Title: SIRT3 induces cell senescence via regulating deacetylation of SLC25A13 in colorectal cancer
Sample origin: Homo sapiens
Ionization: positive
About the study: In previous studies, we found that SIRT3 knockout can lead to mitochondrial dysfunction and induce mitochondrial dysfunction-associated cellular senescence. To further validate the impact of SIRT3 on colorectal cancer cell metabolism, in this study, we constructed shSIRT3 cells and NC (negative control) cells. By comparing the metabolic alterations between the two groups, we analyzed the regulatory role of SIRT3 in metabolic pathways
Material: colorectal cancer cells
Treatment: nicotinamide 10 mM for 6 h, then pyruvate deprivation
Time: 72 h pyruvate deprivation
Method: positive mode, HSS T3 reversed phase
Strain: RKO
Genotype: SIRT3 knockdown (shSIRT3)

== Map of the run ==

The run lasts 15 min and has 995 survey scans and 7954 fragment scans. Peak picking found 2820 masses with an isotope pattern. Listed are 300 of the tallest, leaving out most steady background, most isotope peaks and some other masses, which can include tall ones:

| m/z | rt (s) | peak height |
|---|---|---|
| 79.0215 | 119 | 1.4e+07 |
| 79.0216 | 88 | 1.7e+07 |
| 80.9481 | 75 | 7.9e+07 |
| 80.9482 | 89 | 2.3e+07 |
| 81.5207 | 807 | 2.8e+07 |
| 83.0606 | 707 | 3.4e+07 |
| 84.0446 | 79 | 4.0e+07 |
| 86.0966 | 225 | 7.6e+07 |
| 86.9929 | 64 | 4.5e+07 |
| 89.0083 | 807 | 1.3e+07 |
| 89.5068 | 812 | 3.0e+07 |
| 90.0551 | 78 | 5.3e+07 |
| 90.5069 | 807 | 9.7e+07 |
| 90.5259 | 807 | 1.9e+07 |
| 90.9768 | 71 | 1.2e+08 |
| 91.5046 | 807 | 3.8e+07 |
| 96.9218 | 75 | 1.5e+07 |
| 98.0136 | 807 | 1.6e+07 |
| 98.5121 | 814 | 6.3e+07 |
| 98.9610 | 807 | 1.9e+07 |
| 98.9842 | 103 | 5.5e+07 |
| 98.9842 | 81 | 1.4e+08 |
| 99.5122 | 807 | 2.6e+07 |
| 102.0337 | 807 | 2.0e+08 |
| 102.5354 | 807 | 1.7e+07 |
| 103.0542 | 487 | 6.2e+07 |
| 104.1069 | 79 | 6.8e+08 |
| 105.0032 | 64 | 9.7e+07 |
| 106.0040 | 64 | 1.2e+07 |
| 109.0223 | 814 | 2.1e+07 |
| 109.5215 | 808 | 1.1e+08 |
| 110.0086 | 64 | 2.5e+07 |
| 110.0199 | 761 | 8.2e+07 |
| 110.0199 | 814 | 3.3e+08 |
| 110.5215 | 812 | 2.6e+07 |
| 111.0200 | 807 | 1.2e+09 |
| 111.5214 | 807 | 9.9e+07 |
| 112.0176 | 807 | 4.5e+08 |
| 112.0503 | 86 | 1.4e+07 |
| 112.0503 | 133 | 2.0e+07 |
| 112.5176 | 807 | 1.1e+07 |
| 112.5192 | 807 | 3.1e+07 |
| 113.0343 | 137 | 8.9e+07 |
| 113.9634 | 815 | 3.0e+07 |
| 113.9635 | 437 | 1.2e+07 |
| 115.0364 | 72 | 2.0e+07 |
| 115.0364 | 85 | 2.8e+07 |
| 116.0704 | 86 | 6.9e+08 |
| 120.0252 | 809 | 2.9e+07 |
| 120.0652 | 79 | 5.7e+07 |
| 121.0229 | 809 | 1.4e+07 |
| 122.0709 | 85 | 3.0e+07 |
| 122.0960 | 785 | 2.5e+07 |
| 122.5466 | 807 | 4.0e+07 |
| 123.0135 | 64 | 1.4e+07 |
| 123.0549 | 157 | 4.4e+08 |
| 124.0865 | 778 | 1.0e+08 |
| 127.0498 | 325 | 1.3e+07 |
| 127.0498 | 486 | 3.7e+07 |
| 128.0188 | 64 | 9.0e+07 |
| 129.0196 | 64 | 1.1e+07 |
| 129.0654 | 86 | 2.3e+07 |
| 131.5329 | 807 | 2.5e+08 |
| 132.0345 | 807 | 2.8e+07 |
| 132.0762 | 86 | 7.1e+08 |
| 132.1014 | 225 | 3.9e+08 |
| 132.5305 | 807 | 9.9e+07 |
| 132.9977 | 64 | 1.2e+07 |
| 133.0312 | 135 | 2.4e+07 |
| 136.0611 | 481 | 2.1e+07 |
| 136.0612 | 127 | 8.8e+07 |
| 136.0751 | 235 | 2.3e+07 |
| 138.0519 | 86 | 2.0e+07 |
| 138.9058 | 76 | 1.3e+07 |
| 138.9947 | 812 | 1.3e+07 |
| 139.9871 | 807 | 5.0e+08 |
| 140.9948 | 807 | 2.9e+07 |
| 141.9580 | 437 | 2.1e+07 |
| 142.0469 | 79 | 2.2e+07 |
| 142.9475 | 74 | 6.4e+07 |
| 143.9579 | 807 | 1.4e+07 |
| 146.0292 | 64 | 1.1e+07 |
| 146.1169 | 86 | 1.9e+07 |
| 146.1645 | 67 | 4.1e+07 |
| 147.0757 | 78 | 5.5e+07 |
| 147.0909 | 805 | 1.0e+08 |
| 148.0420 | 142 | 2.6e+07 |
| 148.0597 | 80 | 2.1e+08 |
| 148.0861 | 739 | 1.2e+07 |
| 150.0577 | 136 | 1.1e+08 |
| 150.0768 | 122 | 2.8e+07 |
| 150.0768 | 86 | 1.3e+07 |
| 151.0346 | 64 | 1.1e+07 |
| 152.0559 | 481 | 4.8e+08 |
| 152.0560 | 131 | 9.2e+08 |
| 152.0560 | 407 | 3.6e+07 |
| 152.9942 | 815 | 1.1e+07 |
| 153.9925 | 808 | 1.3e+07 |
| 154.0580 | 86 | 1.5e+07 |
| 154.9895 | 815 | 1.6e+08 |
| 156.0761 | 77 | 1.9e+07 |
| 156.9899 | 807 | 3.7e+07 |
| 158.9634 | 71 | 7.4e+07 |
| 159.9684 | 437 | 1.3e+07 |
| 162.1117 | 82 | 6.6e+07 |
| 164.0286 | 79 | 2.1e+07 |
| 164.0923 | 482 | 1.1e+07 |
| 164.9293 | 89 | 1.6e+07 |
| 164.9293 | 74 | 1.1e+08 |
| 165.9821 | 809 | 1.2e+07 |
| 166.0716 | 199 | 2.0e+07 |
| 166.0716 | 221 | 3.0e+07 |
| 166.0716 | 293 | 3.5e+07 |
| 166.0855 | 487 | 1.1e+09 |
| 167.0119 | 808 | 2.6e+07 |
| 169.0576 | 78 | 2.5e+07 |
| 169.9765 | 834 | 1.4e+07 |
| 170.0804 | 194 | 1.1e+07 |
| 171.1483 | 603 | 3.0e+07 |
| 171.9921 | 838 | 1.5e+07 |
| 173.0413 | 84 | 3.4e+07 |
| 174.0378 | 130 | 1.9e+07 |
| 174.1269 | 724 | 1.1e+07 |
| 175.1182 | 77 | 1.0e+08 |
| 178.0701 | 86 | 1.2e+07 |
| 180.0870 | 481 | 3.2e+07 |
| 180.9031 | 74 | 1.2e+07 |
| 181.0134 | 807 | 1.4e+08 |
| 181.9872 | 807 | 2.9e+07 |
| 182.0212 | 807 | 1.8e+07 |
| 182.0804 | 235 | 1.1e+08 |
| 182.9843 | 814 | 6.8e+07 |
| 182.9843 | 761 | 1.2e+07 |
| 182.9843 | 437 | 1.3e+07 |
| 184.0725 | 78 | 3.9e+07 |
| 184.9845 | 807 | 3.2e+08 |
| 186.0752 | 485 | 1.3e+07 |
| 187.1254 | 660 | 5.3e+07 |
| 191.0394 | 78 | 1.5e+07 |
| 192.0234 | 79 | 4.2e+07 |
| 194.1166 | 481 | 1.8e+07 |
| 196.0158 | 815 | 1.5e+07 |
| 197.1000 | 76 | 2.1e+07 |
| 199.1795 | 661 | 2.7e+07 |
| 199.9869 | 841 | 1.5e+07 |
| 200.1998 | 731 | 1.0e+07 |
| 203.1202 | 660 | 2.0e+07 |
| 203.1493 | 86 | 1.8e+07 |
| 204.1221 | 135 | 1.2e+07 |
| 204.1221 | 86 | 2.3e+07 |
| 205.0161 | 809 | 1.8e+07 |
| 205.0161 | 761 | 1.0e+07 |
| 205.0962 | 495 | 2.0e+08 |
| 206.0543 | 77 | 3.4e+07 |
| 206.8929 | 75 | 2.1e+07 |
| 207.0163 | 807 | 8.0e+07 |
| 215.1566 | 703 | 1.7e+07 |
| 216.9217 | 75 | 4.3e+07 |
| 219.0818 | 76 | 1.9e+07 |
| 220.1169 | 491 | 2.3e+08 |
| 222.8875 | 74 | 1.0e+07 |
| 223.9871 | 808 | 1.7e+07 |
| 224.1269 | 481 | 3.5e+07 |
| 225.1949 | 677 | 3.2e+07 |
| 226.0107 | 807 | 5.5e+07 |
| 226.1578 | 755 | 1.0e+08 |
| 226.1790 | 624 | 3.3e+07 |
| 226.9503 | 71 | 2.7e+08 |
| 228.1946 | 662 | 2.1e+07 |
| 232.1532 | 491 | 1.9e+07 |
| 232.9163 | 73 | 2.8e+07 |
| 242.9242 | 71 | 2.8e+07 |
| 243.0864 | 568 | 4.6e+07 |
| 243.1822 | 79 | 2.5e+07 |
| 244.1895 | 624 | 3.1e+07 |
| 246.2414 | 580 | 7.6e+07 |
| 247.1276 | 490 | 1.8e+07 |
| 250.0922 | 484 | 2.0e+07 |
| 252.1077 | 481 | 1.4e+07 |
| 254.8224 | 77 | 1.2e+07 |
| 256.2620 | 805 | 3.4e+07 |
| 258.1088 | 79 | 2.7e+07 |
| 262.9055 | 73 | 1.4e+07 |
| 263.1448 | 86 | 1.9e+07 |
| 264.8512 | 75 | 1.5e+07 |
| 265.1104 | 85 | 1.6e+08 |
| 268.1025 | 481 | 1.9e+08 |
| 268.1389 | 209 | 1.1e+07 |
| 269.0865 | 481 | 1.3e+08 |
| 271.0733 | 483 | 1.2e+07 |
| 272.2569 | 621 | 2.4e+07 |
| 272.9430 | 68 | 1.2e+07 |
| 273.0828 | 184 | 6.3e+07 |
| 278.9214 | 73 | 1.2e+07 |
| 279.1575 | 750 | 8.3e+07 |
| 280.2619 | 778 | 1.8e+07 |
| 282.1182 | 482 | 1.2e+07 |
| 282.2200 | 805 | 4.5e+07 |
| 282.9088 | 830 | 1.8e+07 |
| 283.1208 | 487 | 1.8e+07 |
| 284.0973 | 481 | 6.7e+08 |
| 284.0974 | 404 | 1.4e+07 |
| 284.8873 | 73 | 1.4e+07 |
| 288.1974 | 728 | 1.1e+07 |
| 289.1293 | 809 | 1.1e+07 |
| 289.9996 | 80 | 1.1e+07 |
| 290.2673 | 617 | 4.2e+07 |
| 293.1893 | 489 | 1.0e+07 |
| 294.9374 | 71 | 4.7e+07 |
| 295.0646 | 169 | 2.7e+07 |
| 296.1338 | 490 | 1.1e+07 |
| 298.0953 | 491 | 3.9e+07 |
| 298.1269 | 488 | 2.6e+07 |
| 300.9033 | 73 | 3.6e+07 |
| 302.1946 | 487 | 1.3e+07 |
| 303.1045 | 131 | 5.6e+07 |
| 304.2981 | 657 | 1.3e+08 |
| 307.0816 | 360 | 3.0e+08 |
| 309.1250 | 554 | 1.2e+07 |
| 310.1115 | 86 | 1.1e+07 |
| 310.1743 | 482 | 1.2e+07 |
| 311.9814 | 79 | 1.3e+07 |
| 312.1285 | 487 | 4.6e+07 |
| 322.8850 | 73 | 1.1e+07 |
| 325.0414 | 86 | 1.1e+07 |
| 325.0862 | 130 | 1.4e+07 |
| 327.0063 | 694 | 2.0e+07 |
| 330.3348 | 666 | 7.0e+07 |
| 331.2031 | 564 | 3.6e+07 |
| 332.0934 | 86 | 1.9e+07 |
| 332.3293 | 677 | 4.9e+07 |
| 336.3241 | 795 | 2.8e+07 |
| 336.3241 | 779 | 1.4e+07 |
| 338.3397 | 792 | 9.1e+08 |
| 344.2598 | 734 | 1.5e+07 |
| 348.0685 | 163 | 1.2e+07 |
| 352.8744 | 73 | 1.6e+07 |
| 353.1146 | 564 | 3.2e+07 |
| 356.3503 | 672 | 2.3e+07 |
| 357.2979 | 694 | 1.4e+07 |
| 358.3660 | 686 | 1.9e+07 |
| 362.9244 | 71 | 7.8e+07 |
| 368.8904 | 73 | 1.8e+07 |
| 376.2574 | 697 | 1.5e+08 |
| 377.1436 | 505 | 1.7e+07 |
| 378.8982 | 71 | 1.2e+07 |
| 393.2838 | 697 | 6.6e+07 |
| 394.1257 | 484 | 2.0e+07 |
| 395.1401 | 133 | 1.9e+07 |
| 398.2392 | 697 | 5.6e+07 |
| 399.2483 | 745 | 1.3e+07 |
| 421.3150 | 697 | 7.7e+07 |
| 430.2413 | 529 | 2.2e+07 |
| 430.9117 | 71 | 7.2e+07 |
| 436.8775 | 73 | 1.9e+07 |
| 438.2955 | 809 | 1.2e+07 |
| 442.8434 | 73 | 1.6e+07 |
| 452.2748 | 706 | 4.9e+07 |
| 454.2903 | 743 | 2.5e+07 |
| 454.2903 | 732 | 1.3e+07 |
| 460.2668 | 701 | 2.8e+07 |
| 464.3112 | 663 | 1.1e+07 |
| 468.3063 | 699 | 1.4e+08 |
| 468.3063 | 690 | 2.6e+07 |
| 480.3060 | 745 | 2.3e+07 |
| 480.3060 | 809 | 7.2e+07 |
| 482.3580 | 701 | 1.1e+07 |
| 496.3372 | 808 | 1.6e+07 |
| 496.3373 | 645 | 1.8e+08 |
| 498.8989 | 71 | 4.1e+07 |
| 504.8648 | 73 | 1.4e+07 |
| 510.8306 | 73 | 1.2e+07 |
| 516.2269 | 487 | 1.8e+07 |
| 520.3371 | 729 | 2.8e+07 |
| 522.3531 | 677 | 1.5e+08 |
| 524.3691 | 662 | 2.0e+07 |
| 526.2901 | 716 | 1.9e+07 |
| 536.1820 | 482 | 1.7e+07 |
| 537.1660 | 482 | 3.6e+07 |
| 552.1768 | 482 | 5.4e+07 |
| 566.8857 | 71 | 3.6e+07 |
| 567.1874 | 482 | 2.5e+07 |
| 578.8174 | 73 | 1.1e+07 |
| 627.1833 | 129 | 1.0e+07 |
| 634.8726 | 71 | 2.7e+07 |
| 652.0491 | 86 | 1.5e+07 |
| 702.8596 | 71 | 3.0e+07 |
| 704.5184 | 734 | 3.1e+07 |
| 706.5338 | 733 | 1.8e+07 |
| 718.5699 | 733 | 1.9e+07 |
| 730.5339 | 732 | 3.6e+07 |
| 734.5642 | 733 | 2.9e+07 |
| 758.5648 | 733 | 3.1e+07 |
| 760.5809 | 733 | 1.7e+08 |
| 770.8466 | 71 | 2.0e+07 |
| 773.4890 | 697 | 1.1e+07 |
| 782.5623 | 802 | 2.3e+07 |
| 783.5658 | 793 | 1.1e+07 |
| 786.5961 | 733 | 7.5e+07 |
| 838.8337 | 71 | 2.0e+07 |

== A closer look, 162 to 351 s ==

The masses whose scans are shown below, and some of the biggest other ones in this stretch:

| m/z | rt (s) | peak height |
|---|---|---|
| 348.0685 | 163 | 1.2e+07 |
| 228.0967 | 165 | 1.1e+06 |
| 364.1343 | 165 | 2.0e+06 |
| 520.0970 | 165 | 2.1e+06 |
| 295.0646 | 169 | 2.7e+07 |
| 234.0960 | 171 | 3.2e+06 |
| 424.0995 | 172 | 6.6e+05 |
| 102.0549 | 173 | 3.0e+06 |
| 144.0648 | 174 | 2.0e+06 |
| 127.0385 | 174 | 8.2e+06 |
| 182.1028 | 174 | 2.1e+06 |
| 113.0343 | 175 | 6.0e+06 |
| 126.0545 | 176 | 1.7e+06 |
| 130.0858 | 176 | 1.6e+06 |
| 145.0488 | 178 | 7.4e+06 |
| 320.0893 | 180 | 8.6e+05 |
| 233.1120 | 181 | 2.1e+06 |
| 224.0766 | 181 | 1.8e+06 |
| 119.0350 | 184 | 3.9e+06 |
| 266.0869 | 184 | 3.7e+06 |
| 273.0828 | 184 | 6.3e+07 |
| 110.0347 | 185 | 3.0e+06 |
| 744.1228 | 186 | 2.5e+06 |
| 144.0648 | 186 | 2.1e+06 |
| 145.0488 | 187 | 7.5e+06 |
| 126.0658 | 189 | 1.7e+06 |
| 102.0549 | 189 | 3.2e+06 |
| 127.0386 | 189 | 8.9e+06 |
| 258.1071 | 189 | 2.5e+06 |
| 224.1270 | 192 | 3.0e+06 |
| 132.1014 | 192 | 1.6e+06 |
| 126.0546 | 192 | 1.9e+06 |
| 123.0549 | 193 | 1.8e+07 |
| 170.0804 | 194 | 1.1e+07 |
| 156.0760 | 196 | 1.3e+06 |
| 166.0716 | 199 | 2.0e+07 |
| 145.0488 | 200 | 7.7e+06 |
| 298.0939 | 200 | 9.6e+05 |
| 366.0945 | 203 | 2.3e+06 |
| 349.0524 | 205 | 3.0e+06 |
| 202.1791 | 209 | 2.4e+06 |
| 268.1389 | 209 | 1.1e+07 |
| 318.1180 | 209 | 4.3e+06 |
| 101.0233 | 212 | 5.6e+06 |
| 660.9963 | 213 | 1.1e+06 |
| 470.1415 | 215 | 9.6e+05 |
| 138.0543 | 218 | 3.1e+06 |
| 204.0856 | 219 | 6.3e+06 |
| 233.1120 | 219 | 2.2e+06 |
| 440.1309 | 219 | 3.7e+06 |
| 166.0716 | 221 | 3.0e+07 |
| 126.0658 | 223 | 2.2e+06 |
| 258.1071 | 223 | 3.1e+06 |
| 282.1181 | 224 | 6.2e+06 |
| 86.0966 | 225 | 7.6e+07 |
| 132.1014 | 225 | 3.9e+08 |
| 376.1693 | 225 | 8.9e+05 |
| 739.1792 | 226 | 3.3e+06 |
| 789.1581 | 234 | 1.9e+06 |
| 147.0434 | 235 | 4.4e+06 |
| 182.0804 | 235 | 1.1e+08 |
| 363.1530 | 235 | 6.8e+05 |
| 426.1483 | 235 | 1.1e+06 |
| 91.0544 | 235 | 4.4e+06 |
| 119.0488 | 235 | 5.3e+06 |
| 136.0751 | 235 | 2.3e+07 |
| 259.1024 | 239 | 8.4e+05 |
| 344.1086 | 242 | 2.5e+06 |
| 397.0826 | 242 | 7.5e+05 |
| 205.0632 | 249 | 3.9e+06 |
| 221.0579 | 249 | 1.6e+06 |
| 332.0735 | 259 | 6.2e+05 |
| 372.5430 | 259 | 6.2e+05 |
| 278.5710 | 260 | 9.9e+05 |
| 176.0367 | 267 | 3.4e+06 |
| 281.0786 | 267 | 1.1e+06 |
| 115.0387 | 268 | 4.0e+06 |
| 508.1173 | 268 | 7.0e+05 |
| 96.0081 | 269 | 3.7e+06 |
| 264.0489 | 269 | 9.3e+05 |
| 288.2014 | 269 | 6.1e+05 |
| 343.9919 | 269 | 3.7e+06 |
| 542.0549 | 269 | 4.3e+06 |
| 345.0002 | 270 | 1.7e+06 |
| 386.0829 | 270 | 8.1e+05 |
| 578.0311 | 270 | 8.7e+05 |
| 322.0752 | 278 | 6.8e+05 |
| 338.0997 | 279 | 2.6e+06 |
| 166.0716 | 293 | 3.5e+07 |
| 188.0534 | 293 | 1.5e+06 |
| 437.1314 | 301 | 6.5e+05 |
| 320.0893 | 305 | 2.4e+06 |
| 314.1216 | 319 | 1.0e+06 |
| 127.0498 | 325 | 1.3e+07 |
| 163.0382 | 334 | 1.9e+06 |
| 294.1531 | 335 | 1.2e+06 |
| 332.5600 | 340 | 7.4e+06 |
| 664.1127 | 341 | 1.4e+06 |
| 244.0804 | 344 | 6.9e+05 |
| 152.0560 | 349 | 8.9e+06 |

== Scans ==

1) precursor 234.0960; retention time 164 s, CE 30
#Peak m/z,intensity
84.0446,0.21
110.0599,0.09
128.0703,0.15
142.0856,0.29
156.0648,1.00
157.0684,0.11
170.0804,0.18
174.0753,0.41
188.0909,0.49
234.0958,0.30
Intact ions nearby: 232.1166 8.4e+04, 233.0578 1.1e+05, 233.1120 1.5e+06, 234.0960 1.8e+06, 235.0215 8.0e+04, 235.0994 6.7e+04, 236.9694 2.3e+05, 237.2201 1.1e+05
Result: Level 3: related to the [M+H]+ ion of a known compound, CC(NC(CCC(=O)O)C(=O)O)C(=O)O, with +CH2 (+14.0157 Da). Ion C9H16NO6+, neutral C9H15NO6. The formula is firmer than the structure.
Assigned peaks: m/z 234.0958 precursor; m/z 188.0909 C8H14NO4+ (CH2O2 lost); m/z 174.0753 C7H12NO4+ (C2H4O2 lost); m/z 170.0804 C8H12NO3+ (CH2O2 + H2O lost); m/z 156.0648 C7H10NO3+ (C2H6O3 lost); m/z 142.0856 C7H12NO2+ (C2H4O4 lost); m/z 128.0703 C6H10NO2+; m/z 110.0599 C6H8NO+; m/z 84.0446 C4H6NO+

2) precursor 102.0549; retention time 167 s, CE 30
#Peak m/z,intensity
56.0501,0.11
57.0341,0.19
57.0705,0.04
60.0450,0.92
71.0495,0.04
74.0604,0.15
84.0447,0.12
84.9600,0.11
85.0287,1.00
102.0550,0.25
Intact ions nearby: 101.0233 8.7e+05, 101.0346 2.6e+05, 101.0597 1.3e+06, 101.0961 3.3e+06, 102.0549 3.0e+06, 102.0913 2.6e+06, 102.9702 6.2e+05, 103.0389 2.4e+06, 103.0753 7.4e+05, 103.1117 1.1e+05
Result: Composition C4H8NO2+; not identified further.
Assigned peaks: m/z 102.0550 precursor; m/z 85.0287 C4H5O2+ (NH3 lost); m/z 84.0447 C4H6NO+ (H2O lost); m/z 74.0604 C3H8NO+ (CO lost); m/z 60.0450 C2H6NO+ (C2H2O lost); m/z 57.0341 C3H5O+ (CH3NO lost); m/z 56.0501 C3H6N+ (CH2O2 lost)

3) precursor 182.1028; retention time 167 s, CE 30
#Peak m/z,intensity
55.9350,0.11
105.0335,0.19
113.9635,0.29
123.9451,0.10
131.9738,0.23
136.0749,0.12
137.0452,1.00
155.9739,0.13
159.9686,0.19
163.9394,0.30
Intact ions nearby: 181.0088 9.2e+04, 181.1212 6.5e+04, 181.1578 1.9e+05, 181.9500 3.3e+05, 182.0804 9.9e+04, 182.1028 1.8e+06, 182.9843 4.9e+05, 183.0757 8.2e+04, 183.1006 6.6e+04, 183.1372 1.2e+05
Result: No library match. No confident formula. Losses from the precursor: C2H7N to 137.0452. Low-mass fragments fit 137.0452 C5H5N4O+.

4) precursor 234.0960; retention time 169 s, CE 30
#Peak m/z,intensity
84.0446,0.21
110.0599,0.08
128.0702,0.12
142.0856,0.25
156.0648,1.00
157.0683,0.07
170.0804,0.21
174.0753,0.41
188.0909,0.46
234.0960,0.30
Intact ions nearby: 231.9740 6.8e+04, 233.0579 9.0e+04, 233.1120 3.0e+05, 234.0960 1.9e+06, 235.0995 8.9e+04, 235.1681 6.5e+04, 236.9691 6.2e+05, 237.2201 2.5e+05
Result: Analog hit: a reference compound | CC(NC(CCC(=O)O)C(=O)O)C(=O)O | [M+H]+ | delta +14.0157 | +CH2. That gives C9H15NO6 ([M+H]+). The scaffold is a hypothesis.
Assigned peaks: m/z 234.0960 precursor; m/z 188.0909 C8H14NO4+ (CH2O2 lost); m/z 174.0753 C7H12NO4+ (C2H4O2 lost); m/z 170.0804 C8H12NO3+ (CH2O2 + H2O lost); m/z 156.0648 C7H10NO3+ (C2H6O3 lost); m/z 142.0856 C7H12NO2+ (C2H4O4 lost); m/z 128.0702 C6H10NO2+; m/z 110.0599 C6H8NO+; m/z 84.0446 C4H6NO+

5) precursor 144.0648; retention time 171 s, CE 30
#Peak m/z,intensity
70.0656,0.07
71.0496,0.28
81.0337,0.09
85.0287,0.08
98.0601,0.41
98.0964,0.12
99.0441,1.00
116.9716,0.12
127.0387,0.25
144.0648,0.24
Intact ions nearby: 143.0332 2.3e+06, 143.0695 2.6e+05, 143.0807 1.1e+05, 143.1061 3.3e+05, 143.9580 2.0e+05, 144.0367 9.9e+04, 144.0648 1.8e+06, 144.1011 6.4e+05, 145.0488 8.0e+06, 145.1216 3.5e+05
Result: Composition C6H10NO3+; not identified further.
Assigned peaks: m/z 144.0648 precursor; m/z 127.0387 C6H7O3+ (NH3 lost); m/z 99.0441 C5H7O2+ (CH3NO lost); m/z 85.0287 C4H5O2+ (C2H5NO lost); m/z 81.0337 C5H5O+ (CH5NO2 lost); m/z 71.0496 C4H7O+ (C2H3NO2 lost)

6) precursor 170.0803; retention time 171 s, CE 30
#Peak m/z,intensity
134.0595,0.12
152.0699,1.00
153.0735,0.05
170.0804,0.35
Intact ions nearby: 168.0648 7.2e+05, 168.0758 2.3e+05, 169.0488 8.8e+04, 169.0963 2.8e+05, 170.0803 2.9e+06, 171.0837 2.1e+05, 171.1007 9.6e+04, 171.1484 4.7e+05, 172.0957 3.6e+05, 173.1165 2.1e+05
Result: Composition C8H12NO3+; not identified further. Possibly formed in the source.
Assigned peaks: m/z 170.0804 precursor; m/z 152.0699 C8H10NO2+ (H2O lost); m/z 134.0595 C8H8NO+ (2 H2O lost)

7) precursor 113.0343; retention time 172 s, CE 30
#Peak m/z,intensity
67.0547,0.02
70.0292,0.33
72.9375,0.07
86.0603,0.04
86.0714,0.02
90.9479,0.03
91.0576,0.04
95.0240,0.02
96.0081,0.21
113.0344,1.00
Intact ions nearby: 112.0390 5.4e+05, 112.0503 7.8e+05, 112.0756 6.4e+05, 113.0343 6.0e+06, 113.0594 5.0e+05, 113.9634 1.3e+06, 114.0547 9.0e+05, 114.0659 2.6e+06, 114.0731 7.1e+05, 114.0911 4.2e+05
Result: Uracil, C4H4N2O2, [M+H]+, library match (level 2). SMILES O=c1cc[nH]c(=O)[nH]1.
Assigned peaks: m/z 113.0344 precursor; m/z 96.0081 C4H2NO2+ (NH3 lost); m/z 95.0240 C4H3N2O+ (H2O lost); m/z 70.0292 C3H4NO+ (HNCO lost)

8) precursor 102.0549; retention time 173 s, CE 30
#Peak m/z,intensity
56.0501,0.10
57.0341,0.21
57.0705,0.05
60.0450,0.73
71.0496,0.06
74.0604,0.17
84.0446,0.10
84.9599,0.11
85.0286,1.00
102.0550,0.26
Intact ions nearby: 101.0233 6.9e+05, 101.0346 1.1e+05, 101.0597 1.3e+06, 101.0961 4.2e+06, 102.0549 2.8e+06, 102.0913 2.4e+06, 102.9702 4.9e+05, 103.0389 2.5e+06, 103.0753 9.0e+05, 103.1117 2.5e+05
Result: Composition C4H8NO2+; not identified further.
Assigned peaks: m/z 102.0550 precursor; m/z 85.0286 C4H5O2+ (NH3 lost); m/z 84.0446 C4H6NO+ (H2O lost); m/z 74.0604 C3H8NO+ (CO lost); m/z 60.0450 C2H6NO+ (C2H2O lost); m/z 57.0341 C3H5O+ (CH3NO lost); m/z 56.0501 C3H6N+ (CH2O2 lost)

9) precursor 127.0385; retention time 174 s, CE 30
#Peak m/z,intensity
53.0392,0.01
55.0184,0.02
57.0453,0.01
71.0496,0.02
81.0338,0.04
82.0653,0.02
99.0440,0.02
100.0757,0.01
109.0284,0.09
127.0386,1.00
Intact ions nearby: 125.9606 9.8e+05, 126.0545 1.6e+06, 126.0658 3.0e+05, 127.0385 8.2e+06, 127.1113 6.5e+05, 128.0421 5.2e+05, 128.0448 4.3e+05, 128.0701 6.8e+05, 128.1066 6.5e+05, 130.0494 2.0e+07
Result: Composition C6H7O3+; not identified further.
Assigned peaks: m/z 127.0386 precursor; m/z 109.0284 C6H5O2+ (H2O lost); m/z 99.0440 C5H7O2+ (CO lost); m/z 81.0338 C5H5O+ (CH2O2 lost); m/z 71.0496 C4H7O+ (C2O2 lost); m/z 55.0184 C3H3O+ (C3H4O2 lost); m/z 53.0392 C4H5+ (C2H2O3 lost)

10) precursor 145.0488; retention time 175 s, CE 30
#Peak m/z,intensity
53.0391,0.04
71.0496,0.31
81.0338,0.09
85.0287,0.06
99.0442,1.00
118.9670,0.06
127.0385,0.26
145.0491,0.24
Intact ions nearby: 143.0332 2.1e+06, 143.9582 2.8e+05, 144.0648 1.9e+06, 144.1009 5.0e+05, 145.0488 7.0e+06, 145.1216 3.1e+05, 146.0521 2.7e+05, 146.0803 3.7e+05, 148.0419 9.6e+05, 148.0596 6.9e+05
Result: Composition C6H9O4+; not identified further.
Assigned peaks: m/z 145.0491 precursor; m/z 127.0385 C6H7O3+ (H2O lost); m/z 99.0442 C5H7O2+ (CH2O2 lost); m/z 85.0287 C4H5O2+ (C2H4O2 lost); m/z 81.0338 C5H5O+ (CH2O2 + H2O lost); m/z 71.0496 C4H7O+ (C2H2O3 lost); m/z 53.0391 C4H5+ (C2H4O4 lost)

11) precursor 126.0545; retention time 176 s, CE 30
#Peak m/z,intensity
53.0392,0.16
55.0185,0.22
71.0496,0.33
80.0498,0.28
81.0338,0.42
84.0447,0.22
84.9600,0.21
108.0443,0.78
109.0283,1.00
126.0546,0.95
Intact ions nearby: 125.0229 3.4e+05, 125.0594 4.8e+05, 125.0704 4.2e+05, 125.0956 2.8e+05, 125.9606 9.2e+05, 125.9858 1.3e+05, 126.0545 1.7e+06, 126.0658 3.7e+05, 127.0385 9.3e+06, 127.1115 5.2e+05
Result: Composition C6H8NO2+; not identified further.
Assigned peaks: m/z 126.0546 precursor; m/z 109.0283 C6H5O2+ (NH3 lost); m/z 108.0443 C6H6NO+ (H2O lost); m/z 84.0447 C4H6NO+ (C2H2O lost); m/z 81.0338 C5H5O+ (CH3NO lost); m/z 80.0498 C5H6N+ (CH2O2 lost); m/z 71.0496 C4H7O+ (C2HNO lost); m/z 55.0185 C3H3O+ (C3H5NO lost); m/z 53.0392 C4H5+ (C2H3NO2 lost)

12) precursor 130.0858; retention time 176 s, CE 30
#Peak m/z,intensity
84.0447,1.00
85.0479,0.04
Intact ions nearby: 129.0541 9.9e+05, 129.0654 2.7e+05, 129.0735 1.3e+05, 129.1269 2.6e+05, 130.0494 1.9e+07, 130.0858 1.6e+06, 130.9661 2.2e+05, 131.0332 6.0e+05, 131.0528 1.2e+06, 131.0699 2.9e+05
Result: Ion C6H12NO2+, likely [M+H]+ of C6H11NO2; structure open. Likely class: Carboxylic acids and derivatives.
Possible structures for C6H11NO2 [M+H]+ (probability): Pipecolic acid, O=C(O)C1CCCCN1 (44%); something else (56%)
Assigned peaks: m/z 84.0447 C4H6NO+ (C2H6O lost)

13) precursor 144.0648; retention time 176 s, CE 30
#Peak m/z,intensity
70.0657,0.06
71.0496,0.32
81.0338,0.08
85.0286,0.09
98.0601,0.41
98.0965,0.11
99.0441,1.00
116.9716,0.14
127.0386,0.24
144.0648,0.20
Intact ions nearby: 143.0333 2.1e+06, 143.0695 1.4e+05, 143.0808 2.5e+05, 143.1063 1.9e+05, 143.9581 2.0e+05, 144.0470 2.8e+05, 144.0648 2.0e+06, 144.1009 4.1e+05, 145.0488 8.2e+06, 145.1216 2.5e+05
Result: Composition C6H10NO3+; not identified further.
Assigned peaks: m/z 144.0648 precursor; m/z 127.0386 C6H7O3+ (NH3 lost); m/z 99.0441 C5H7O2+ (CH3NO lost); m/z 85.0286 C4H5O2+ (C2H5NO lost); m/z 81.0338 C5H5O+ (CH5NO2 lost); m/z 71.0496 C4H7O+ (C2H3NO2 lost)

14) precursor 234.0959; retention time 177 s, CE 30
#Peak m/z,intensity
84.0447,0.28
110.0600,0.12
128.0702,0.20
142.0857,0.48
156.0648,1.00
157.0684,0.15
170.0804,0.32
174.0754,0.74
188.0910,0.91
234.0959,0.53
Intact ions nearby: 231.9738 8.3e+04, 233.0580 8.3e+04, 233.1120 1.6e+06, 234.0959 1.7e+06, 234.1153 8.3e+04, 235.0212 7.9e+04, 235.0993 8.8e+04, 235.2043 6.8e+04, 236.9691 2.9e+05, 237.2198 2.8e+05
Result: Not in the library, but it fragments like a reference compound (CCC(NC(CC(=O)O)C(=O)O)C(=O)O) offset by +14.0157 = +CH2. Formula C9H15NO6, [M+H]+. The formula is firmer than the structure.
Assigned peaks: m/z 234.0959 precursor; m/z 188.0910 C8H14NO4+ (CH2O2 lost); m/z 174.0754 C7H12NO4+ (C2H4O2 lost); m/z 170.0804 C8H12NO3+ (CH2O2 + H2O lost); m/z 156.0648 C7H10NO3+ (C2H6O3 lost); m/z 142.0857 C7H12NO2+ (C2H4O4 lost); m/z 128.0702 C6H10NO2+; m/z 110.0600 C6H8NO+

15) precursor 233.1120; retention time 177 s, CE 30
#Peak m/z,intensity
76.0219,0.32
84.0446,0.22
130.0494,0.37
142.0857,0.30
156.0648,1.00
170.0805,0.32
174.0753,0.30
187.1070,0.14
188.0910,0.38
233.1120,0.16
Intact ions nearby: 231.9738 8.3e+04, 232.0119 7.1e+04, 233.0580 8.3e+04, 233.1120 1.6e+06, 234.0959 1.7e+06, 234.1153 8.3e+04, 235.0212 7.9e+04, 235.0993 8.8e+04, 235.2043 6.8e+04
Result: Ion C9H17N2O5+, likely [M+H]+ of C9H16N2O5; structure open.
Assigned peaks: m/z 233.1120 precursor; m/z 188.0910 C8H14NO4+ (CH3NO lost); m/z 187.1070 C8H15N2O3+ (CH2O2 lost); m/z 174.0753 C7H12NO4+ (C2H5NO lost); m/z 170.0805 C8H12NO3+ (CH5NO2 lost); m/z 156.0648 C7H10NO3+ (C2H7NO2 lost); m/z 142.0857 C7H12NO2+ (C2H5NO3 lost); m/z 130.0494 C5H8NO3+; m/z 84.0446 C4H6NO+

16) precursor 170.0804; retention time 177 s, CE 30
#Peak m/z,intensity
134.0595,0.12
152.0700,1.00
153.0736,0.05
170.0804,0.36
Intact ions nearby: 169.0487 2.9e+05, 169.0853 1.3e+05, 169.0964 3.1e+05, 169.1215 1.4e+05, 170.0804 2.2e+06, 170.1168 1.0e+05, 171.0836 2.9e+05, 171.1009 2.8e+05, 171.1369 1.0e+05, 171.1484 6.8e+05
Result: Composition C8H12NO3+; not identified further. Possibly formed in the source.
Assigned peaks: m/z 170.0804 precursor; m/z 152.0700 C8H10NO2+ (H2O lost); m/z 134.0595 C8H8NO+ (2 H2O lost)

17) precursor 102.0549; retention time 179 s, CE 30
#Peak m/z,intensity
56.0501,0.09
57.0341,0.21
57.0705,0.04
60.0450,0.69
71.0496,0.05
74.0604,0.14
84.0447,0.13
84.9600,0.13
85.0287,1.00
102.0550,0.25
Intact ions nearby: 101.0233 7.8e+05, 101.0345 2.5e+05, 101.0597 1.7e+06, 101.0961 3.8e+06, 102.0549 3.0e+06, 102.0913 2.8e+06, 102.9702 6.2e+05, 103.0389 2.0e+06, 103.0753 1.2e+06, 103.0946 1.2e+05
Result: Composition C4H8NO2+; not identified further.
Assigned peaks: m/z 102.0550 precursor; m/z 85.0287 C4H5O2+ (NH3 lost); m/z 84.0447 C4H6NO+ (H2O lost); m/z 74.0604 C3H8NO+ (CO lost); m/z 60.0450 C2H6NO+ (C2H2O lost); m/z 57.0341 C3H5O+ (CH3NO lost); m/z 56.0501 C3H6N+ (CH2O2 lost)

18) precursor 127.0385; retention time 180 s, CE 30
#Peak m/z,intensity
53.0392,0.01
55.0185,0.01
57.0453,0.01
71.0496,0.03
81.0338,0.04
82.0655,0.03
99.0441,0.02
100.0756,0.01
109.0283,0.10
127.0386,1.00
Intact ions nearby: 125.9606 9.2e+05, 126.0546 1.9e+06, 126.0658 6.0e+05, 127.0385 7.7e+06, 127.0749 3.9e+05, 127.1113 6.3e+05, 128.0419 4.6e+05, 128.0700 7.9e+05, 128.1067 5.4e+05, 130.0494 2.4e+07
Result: Composition C6H7O3+; not identified further.
Assigned peaks: m/z 127.0386 precursor; m/z 109.0283 C6H5O2+ (H2O lost); m/z 99.0441 C5H7O2+ (CO lost); m/z 81.0338 C5H5O+ (CH2O2 lost); m/z 71.0496 C4H7O+ (C2O2 lost); m/z 55.0185 C3H3O+ (C3H4O2 lost); m/z 53.0392 C4H5+ (C2H2O3 lost)

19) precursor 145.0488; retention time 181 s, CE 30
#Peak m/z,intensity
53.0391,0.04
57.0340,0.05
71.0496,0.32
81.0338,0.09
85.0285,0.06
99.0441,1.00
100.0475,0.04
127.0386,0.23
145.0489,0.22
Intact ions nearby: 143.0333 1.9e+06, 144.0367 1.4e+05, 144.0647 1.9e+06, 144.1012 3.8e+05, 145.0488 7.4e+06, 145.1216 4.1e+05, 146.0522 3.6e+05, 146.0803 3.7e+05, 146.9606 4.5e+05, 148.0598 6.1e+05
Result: Composition C6H9O4+; not identified further.
Assigned peaks: m/z 145.0489 precursor; m/z 127.0386 C6H7O3+ (H2O lost); m/z 99.0441 C5H7O2+ (CH2O2 lost); m/z 85.0285 C4H5O2+ (C2H4O2 lost); m/z 81.0338 C5H5O+ (CH2O2 + H2O lost); m/z 71.0496 C4H7O+ (C2H2O3 lost); m/z 57.0340 C3H5O+ (C3H4O3 lost); m/z 53.0391 C4H5+ (C2H4O4 lost)

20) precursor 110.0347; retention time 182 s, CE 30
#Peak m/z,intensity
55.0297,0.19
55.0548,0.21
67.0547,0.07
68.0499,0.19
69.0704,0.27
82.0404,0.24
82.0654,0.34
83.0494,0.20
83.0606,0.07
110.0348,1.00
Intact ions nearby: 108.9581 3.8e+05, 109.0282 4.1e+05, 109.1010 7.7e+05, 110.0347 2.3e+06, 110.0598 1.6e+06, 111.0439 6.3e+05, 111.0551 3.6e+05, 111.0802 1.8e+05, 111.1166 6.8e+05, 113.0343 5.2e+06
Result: Ion formula probably C4H4N3O+. This spectrum alone may not be enough to confirm it.

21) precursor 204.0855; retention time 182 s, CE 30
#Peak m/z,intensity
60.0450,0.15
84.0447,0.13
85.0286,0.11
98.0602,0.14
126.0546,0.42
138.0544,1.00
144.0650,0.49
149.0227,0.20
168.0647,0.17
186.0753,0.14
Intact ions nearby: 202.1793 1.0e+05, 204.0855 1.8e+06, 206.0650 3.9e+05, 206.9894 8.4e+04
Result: Composition C8H14NO5+; not identified further. Likely class: Organooxygen compounds.
Assigned peaks: m/z 186.0753 C8H12NO4+ (H2O lost); m/z 168.0647 C8H10NO3+ (2 H2O lost); m/z 144.0650 C6H10NO3+ (C2H4O2 lost); m/z 138.0544 C7H8NO2+; m/z 126.0546 C6H8NO2+ (C2H6O3 lost); m/z 98.0602 C5H8NO+; m/z 85.0286 C4H5O2+; m/z 84.0447 C4H6NO+; m/z 60.0450 C2H6NO+

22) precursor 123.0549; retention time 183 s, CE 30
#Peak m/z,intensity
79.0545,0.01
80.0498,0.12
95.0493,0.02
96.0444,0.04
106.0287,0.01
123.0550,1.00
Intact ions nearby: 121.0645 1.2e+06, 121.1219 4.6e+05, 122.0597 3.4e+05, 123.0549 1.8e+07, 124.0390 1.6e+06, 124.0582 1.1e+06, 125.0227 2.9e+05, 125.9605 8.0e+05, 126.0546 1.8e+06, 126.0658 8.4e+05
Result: Best structure, with high confidence: Nicotinamide, NC(=O)c1cccnc1 (C6H6N2O, [M+H]+). Likely class: Pyridines and derivatives.
Possible structures for C6H6N2O [M+H]+ (probability): Nicotinamide, NC(=O)c1cccnc1 (91%); something else (9%)
Assigned peaks: m/z 123.0550 precursor; m/z 106.0287 C6H4NO+ (NH3 lost); m/z 96.0444 C5H6NO+ (HCN lost); m/z 80.0498 C5H6N+ (HNCO lost)

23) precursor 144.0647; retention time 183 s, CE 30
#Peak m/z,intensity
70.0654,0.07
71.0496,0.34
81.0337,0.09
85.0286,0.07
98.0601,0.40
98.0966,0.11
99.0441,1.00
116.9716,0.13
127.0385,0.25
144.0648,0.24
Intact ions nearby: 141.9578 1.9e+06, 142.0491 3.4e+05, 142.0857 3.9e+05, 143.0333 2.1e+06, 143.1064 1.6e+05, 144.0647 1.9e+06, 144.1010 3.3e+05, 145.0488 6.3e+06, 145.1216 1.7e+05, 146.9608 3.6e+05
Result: Composition C6H10NO3+; not identified further. Possibly formed in the source.
Assigned peaks: m/z 144.0648 precursor; m/z 127.0385 C6H7O3+ (NH3 lost); m/z 99.0441 C5H7O2+ (CH3NO lost); m/z 85.0286 C4H5O2+ (C2H5NO lost); m/z 81.0337 C5H5O+ (CH5NO2 lost); m/z 71.0496 C4H7O+ (C2H3NO2 lost)

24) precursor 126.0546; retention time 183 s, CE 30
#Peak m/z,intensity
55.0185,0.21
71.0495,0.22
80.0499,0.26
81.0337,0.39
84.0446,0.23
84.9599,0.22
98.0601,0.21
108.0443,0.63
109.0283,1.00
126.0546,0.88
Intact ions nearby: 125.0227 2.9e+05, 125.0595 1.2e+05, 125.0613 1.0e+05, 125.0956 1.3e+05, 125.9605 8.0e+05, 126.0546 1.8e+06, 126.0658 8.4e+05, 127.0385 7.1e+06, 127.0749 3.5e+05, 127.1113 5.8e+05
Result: Composition C6H8NO2+; not identified further. Possibly formed in the source.
Assigned peaks: m/z 126.0546 precursor; m/z 109.0283 C6H5O2+ (NH3 lost); m/z 108.0443 C6H6NO+ (H2O lost); m/z 98.0601 C5H8NO+ (CO lost); m/z 84.0446 C4H6NO+ (C2H2O lost); m/z 81.0337 C5H5O+ (CH3NO lost); m/z 80.0499 C5H6N+ (CH2O2 lost); m/z 71.0495 C4H7O+ (C2HNO lost); m/z 55.0185 C3H3O+ (C3H5NO lost)

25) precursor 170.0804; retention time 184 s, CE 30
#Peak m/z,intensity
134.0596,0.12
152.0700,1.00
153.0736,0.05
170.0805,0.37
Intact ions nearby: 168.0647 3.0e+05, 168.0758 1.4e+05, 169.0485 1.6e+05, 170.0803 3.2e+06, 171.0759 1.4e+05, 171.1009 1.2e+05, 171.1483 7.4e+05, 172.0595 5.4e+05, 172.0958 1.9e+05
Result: Composition C8H12NO3+; not identified further. Possibly formed in the source.
Assigned peaks: m/z 170.0805 precursor; m/z 152.0700 C8H10NO2+ (H2O lost); m/z 134.0596 C8H8NO+ (2 H2O lost)

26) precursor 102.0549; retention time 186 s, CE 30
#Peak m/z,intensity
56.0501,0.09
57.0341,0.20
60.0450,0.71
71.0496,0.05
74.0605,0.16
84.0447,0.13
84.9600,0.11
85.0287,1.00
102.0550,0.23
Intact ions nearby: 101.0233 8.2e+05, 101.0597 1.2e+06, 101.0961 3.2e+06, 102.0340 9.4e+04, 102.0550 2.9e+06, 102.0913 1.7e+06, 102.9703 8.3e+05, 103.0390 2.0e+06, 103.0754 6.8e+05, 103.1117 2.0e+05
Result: Composition C4H8NO2+; not identified further.
Assigned peaks: m/z 102.0550 precursor; m/z 85.0287 C4H5O2+ (NH3 lost); m/z 84.0447 C4H6NO+ (H2O lost); m/z 74.0605 C3H8NO+ (CO lost); m/z 60.0450 C2H6NO+ (C2H2O lost); m/z 57.0341 C3H5O+ (CH3NO lost); m/z 56.0501 C3H6N+ (CH2O2 lost)

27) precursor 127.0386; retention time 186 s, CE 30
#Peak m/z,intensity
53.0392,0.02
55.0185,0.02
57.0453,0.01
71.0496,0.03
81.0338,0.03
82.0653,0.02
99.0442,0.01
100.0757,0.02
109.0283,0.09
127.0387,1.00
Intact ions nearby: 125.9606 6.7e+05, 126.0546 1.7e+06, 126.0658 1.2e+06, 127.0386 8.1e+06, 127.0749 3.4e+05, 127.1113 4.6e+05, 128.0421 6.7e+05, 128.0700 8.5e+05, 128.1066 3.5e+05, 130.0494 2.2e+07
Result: Composition C6H7O3+; not identified further.
Assigned peaks: m/z 127.0387 precursor; m/z 109.0283 C6H5O2+ (H2O lost); m/z 99.0442 C5H7O2+ (CO lost); m/z 81.0338 C5H5O+ (CH2O2 lost); m/z 71.0496 C4H7O+ (C2O2 lost); m/z 55.0185 C3H3O+ (C3H4O2 lost); m/z 53.0392 C4H5+ (C2H2O3 lost)

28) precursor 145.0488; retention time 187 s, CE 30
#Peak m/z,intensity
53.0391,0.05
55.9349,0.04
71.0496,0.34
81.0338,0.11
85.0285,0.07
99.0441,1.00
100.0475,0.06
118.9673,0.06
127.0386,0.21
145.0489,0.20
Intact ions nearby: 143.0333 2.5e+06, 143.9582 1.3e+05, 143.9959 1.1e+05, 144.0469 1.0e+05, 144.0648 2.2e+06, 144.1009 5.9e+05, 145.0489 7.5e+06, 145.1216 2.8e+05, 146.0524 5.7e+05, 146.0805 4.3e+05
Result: Composition C6H9O4+; not identified further.
Assigned peaks: m/z 145.0489 precursor; m/z 127.0386 C6H7O3+ (H2O lost); m/z 99.0441 C5H7O2+ (CH2O2 lost); m/z 85.0285 C4H5O2+ (C2H4O2 lost); m/z 81.0338 C5H5O+ (CH2O2 + H2O lost); m/z 71.0496 C4H7O+ (C2H2O3 lost); m/z 53.0391 C4H5+ (C2H4O4 lost)

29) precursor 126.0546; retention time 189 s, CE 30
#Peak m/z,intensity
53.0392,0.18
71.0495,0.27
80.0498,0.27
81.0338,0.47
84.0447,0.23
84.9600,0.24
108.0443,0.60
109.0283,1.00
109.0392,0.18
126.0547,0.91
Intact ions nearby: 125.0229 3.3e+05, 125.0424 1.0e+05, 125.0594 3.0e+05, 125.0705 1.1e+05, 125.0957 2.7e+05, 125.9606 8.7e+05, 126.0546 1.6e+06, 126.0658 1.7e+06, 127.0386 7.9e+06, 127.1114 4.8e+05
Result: Composition C6H8NO2+; not identified further. Possibly formed in the source.
Assigned peaks: m/z 126.0547 precursor; m/z 109.0283 C6H5O2+ (NH3 lost); m/z 108.0443 C6H6NO+ (H2O lost); m/z 84.0447 C4H6NO+ (C2H2O lost); m/z 81.0338 C5H5O+ (CH3NO lost); m/z 80.0498 C5H6N+ (CH2O2 lost); m/z 71.0495 C4H7O+ (C2HNO lost); m/z 53.0392 C4H5+ (C2H3NO2 lost)

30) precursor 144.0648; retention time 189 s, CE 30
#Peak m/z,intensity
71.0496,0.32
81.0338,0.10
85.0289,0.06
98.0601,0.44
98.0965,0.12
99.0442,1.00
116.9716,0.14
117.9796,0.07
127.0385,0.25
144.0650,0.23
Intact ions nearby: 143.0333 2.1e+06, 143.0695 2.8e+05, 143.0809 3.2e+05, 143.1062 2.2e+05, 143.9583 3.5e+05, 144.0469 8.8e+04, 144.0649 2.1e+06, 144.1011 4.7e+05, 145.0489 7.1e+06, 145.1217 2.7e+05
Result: Composition C6H10NO3+; not identified further. Possibly formed in the source.
Assigned peaks: m/z 144.0650 precursor; m/z 127.0385 C6H7O3+ (NH3 lost); m/z 99.0442 C5H7O2+ (CH3NO lost); m/z 85.0289 C4H5O2+ (C2H5NO lost); m/z 81.0338 C5H5O+ (CH5NO2 lost); m/z 71.0496 C4H7O+ (C2H3NO2 lost)

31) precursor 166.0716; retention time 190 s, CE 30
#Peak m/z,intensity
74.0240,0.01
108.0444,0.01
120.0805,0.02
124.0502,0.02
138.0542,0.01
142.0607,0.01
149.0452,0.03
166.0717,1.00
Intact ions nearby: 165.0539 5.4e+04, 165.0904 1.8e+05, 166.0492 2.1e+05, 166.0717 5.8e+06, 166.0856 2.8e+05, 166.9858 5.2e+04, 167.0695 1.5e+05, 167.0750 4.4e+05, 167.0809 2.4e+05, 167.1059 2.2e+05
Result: Ion C6H8N5O+, likely [M+H]+ of C6H7N5O; structure open.
Possible structures for C6H7N5O [M+H]+ (probability): 7-MeG, Cn1cnc2nc(N)nc(O)c21 (25%); 9-Methylguanine, Cn1cnc2c(O)nc(N)nc21 (9%); something else (66%)
Assigned peaks: m/z 166.0717 precursor; m/z 149.0452 C6H5N4O+ (NH3 lost); m/z 138.0542 C5H6N4O+•; m/z 124.0502 C5H6N3O+ (CH2N2 lost)

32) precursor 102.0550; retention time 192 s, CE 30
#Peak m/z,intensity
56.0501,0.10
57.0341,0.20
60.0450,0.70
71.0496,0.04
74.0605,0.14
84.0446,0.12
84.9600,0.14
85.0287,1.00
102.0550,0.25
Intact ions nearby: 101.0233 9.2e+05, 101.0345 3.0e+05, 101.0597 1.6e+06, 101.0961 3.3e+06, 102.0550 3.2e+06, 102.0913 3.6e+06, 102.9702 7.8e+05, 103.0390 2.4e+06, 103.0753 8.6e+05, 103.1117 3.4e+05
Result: Composition C4H8NO2+; not identified further.
Assigned peaks: m/z 102.0550 precursor; m/z 85.0287 C4H5O2+ (NH3 lost); m/z 84.0446 C4H6NO+ (H2O lost); m/z 74.0605 C3H8NO+ (CO lost); m/z 60.0450 C2H6NO+ (C2H2O lost); m/z 57.0341 C3H5O+ (CH3NO lost); m/z 56.0501 C3H6N+ (CH2O2 lost)

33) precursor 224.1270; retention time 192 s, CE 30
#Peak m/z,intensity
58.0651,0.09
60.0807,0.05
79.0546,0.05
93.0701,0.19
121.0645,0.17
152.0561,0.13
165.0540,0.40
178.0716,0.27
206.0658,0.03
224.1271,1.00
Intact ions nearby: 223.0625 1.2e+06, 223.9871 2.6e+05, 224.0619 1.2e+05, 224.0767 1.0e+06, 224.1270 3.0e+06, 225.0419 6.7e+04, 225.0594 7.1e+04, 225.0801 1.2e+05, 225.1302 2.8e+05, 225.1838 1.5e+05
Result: Composition C12H18NO3+; not identified further.
Assigned peaks: m/z 224.1271 precursor; m/z 165.0540 C9H9O3+ (C3H9N lost); m/z 121.0645 C8H9O+; m/z 93.0701 C7H9+; m/z 79.0546 C6H7+; m/z 60.0807 C3H10N+; m/z 58.0651 C3H8N+

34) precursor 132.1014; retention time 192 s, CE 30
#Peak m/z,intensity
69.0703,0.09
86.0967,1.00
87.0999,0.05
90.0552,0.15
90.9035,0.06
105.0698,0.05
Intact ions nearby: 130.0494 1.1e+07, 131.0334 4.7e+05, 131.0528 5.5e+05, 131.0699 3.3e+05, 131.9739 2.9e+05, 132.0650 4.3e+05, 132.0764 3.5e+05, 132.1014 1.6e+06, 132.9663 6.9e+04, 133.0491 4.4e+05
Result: Ion C6H14NO2+, likely [M+H]+ of C6H13NO2; structure open. Likely class: Carboxylic acids and derivatives.
Possible structures for C6H13NO2 [M+H]+ (probability): Leucine, CC(C)CC(N)C(=O)O (27%); Isoleucine, CCC(C)C(N)C(=O)O (6%); something else (67%)
Assigned peaks: m/z 90.0552 C3H8NO2+ (C3H6 lost); m/z 86.0967 C5H12N+ (CH2O2 lost); m/z 69.0703 C5H9+ (CH5NO2 lost)

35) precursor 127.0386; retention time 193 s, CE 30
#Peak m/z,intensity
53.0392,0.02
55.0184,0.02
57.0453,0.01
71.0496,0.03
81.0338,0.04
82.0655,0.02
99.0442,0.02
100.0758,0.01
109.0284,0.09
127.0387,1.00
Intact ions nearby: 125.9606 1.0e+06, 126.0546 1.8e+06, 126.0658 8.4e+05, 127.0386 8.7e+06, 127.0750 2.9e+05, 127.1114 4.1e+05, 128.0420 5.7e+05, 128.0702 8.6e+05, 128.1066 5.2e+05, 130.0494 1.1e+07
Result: Composition C6H7O3+; not identified further.
Assigned peaks: m/z 127.0387 precursor; m/z 109.0284 C6H5O2+ (H2O lost); m/z 99.0442 C5H7O2+ (CO lost); m/z 81.0338 C5H5O+ (CH2O2 lost); m/z 71.0496 C4H7O+ (C2O2 lost); m/z 55.0184 C3H3O+ (C3H4O2 lost); m/z 53.0392 C4H5+ (C2H2O3 lost)

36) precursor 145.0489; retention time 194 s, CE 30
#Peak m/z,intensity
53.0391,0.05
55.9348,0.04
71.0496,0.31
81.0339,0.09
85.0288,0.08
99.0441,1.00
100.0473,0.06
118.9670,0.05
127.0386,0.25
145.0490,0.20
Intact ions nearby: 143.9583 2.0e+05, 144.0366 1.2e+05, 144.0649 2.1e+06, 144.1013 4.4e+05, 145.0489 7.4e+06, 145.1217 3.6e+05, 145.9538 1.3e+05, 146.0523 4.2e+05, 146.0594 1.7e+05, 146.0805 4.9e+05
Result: Composition C6H9O4+; not identified further.
Assigned peaks: m/z 145.0490 precursor; m/z 127.0386 C6H7O3+ (H2O lost); m/z 99.0441 C5H7O2+ (CH2O2 lost); m/z 85.0288 C4H5O2+ (C2H4O2 lost); m/z 81.0339 C5H5O+ (CH2O2 + H2O lost); m/z 71.0496 C4H7O+ (C2H2O3 lost); m/z 53.0391 C4H5+ (C2H4O4 lost)

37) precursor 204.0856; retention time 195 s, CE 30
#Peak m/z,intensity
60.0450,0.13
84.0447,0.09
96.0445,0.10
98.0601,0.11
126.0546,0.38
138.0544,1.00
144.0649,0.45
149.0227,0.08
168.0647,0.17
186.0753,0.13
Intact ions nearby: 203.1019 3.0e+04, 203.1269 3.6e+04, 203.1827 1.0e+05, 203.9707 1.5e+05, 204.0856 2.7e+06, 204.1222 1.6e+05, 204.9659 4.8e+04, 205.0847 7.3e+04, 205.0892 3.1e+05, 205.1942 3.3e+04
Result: Composition C8H14NO5+; not identified further.
Assigned peaks: m/z 186.0753 C8H12NO4+ (H2O lost); m/z 168.0647 C8H10NO3+ (2 H2O lost); m/z 144.0649 C6H10NO3+ (C2H4O2 lost); m/z 138.0544 C7H8NO2+; m/z 126.0546 C6H8NO2+ (C2H6O3 lost); m/z 98.0601 C5H8NO+; m/z 96.0445 C5H6NO+; m/z 84.0447 C4H6NO+; m/z 60.0450 C2H6NO+

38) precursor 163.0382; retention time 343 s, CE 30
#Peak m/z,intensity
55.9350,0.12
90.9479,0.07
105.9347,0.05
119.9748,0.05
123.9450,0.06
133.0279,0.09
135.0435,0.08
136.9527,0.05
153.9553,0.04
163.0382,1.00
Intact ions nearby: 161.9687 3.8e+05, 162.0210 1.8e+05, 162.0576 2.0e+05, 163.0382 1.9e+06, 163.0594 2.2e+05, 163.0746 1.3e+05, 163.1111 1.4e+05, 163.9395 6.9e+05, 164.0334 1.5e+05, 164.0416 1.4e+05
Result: Composition C9H7O3+; not identified further.

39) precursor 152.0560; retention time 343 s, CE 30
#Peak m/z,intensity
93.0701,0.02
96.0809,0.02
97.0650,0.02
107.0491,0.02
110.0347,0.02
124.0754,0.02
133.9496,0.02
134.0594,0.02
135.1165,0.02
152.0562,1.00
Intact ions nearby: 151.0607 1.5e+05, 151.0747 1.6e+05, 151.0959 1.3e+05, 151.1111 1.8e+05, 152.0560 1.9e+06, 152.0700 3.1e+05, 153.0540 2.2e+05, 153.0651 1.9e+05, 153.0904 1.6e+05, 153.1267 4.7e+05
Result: Ion formula probably C5H6N5O+.

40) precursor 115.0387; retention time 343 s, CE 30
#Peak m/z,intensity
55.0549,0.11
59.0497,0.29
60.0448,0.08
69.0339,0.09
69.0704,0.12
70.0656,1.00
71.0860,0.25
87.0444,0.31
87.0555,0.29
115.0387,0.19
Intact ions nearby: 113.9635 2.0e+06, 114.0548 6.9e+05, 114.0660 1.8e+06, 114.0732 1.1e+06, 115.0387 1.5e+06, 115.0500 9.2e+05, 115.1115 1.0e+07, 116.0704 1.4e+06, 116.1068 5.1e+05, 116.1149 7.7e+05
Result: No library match. No confident formula. Losses from the precursor: CO to 87.0444. Low-mass fragments fit 87.0444 C4H7O2+, 69.0339 C4H5O+. The spectrum may be mixed.

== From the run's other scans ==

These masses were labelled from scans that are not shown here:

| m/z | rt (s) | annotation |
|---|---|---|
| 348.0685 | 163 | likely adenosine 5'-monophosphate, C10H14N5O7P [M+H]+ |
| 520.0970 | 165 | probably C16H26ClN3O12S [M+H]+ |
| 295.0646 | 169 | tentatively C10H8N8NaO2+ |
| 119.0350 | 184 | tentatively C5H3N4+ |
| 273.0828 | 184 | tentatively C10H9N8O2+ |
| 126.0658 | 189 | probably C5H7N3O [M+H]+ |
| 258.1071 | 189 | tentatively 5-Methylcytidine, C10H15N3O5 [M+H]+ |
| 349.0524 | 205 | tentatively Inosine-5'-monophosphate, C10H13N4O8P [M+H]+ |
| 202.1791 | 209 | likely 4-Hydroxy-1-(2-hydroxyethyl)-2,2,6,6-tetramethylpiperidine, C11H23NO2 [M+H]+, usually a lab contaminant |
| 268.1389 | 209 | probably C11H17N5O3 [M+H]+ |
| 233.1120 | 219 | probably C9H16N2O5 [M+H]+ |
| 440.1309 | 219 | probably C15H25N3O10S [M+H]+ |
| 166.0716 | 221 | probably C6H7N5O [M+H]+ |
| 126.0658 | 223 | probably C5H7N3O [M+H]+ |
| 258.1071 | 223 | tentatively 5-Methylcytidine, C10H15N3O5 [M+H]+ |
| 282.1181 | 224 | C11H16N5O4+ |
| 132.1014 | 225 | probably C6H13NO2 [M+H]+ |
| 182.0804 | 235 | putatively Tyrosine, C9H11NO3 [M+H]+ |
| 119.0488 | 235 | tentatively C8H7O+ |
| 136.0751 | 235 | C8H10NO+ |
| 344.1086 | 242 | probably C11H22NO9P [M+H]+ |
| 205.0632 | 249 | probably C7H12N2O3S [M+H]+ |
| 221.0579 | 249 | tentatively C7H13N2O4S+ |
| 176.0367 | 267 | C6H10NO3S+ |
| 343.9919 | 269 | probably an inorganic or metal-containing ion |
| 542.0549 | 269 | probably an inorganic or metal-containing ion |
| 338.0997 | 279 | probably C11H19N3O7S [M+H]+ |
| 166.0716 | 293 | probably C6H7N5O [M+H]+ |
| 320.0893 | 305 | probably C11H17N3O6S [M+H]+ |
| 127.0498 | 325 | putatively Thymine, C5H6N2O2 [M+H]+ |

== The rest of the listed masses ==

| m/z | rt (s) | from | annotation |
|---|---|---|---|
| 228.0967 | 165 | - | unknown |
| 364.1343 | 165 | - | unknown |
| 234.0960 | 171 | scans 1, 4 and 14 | probably C9H15NO6 [M+H]+ |
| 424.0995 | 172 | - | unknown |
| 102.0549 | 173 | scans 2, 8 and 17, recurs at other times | C4H8NO2+ (perhaps background, or a peak's tail) |
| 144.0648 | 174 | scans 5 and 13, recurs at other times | C6H10NO3+ (perhaps background, or a peak's tail) |
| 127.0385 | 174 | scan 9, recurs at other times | C6H7O3+ (perhaps background, or a peak's tail) |
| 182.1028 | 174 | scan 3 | unknown |
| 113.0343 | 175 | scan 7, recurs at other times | putatively Uracil, C4H4N2O2 [M+H]+ (perhaps background, or a peak's tail) |
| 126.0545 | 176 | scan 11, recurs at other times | C6H8NO2+ (perhaps background, or a peak's tail) |
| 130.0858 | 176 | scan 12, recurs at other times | probably C6H11NO2 [M+H]+ (perhaps background, or a peak's tail) |
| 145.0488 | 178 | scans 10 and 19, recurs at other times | C6H9O4+ (perhaps background, or a peak's tail) |
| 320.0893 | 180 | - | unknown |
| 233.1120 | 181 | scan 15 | probably C9H16N2O5 [M+H]+ |
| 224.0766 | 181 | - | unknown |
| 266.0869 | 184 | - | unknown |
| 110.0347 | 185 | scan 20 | tentatively C4H4N3O+ |
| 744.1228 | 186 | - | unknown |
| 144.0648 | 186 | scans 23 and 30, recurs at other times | C6H10NO3+ (perhaps background, or a peak's tail) |
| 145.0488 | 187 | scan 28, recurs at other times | C6H9O4+ (perhaps background, or a peak's tail) |
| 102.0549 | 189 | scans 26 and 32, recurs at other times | C4H8NO2+ (perhaps background, or a peak's tail) |
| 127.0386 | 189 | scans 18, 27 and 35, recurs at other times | C6H7O3+ (perhaps background, or a peak's tail) |
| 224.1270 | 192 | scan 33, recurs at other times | C12H18NO3+ (perhaps background, or a peak's tail) |
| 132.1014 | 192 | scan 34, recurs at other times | probably C6H13NO2 [M+H]+ (perhaps background, or a peak's tail) |
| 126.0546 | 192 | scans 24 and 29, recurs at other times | C6H8NO2+ (perhaps background, or a peak's tail) |
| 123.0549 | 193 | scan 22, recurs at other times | Nicotinamide, C6H6N2O [M+H]+ (perhaps background, or a peak's tail) |
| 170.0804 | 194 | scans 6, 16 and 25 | C8H12NO3+ |
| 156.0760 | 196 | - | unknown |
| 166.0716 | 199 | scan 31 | probably C6H7N5O [M+H]+ |
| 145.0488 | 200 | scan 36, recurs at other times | C6H9O4+ (perhaps background, or a peak's tail) |
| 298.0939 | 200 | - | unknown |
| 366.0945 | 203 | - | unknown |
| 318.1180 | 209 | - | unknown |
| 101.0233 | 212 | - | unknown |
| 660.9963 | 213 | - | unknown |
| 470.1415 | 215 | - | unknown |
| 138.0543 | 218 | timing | probably an in-source fragment of the molecule that gives 204.0856 (C8H14NO5+) |
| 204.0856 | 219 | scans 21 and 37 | C8H14NO5+ |
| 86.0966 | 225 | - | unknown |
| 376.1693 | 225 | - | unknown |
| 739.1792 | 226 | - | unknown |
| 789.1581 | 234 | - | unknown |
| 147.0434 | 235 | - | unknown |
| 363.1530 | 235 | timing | probably [2M+H]+ of the molecule that gives 182.0804 (putatively Tyrosine) |
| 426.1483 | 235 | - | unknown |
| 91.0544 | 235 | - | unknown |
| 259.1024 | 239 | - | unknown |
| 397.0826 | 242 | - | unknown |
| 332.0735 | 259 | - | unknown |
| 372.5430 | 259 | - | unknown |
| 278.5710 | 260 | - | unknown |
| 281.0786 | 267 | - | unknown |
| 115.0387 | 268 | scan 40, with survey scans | probably an isotope peak of 113.0344 |
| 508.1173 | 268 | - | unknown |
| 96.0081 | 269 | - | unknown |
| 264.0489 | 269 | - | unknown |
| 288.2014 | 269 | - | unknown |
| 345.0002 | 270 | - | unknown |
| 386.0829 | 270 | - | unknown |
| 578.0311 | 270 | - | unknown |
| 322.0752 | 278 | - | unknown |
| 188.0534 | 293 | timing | probably [M+Na]+ of the molecule that gives 166.0716 (C6H7N5O) |
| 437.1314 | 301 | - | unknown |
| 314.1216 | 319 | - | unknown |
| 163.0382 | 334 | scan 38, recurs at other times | probably C9H7O3+ (perhaps background, or a peak's tail) |
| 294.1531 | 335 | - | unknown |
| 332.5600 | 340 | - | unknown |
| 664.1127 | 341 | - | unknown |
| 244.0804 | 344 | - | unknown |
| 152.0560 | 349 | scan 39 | tentatively C5H6N5O+ |

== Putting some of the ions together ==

- At 235 s, 2 masses probably come from one molecule, putatively Tyrosine (C9H11NO3): 182.0804 [M+H]+ and 363.1530 [2M+H]+.
- At 293 s, 2 masses probably come from one molecule, C6H7N5O: 166.0716 [M+H]+ and 188.0534 [M+Na]+.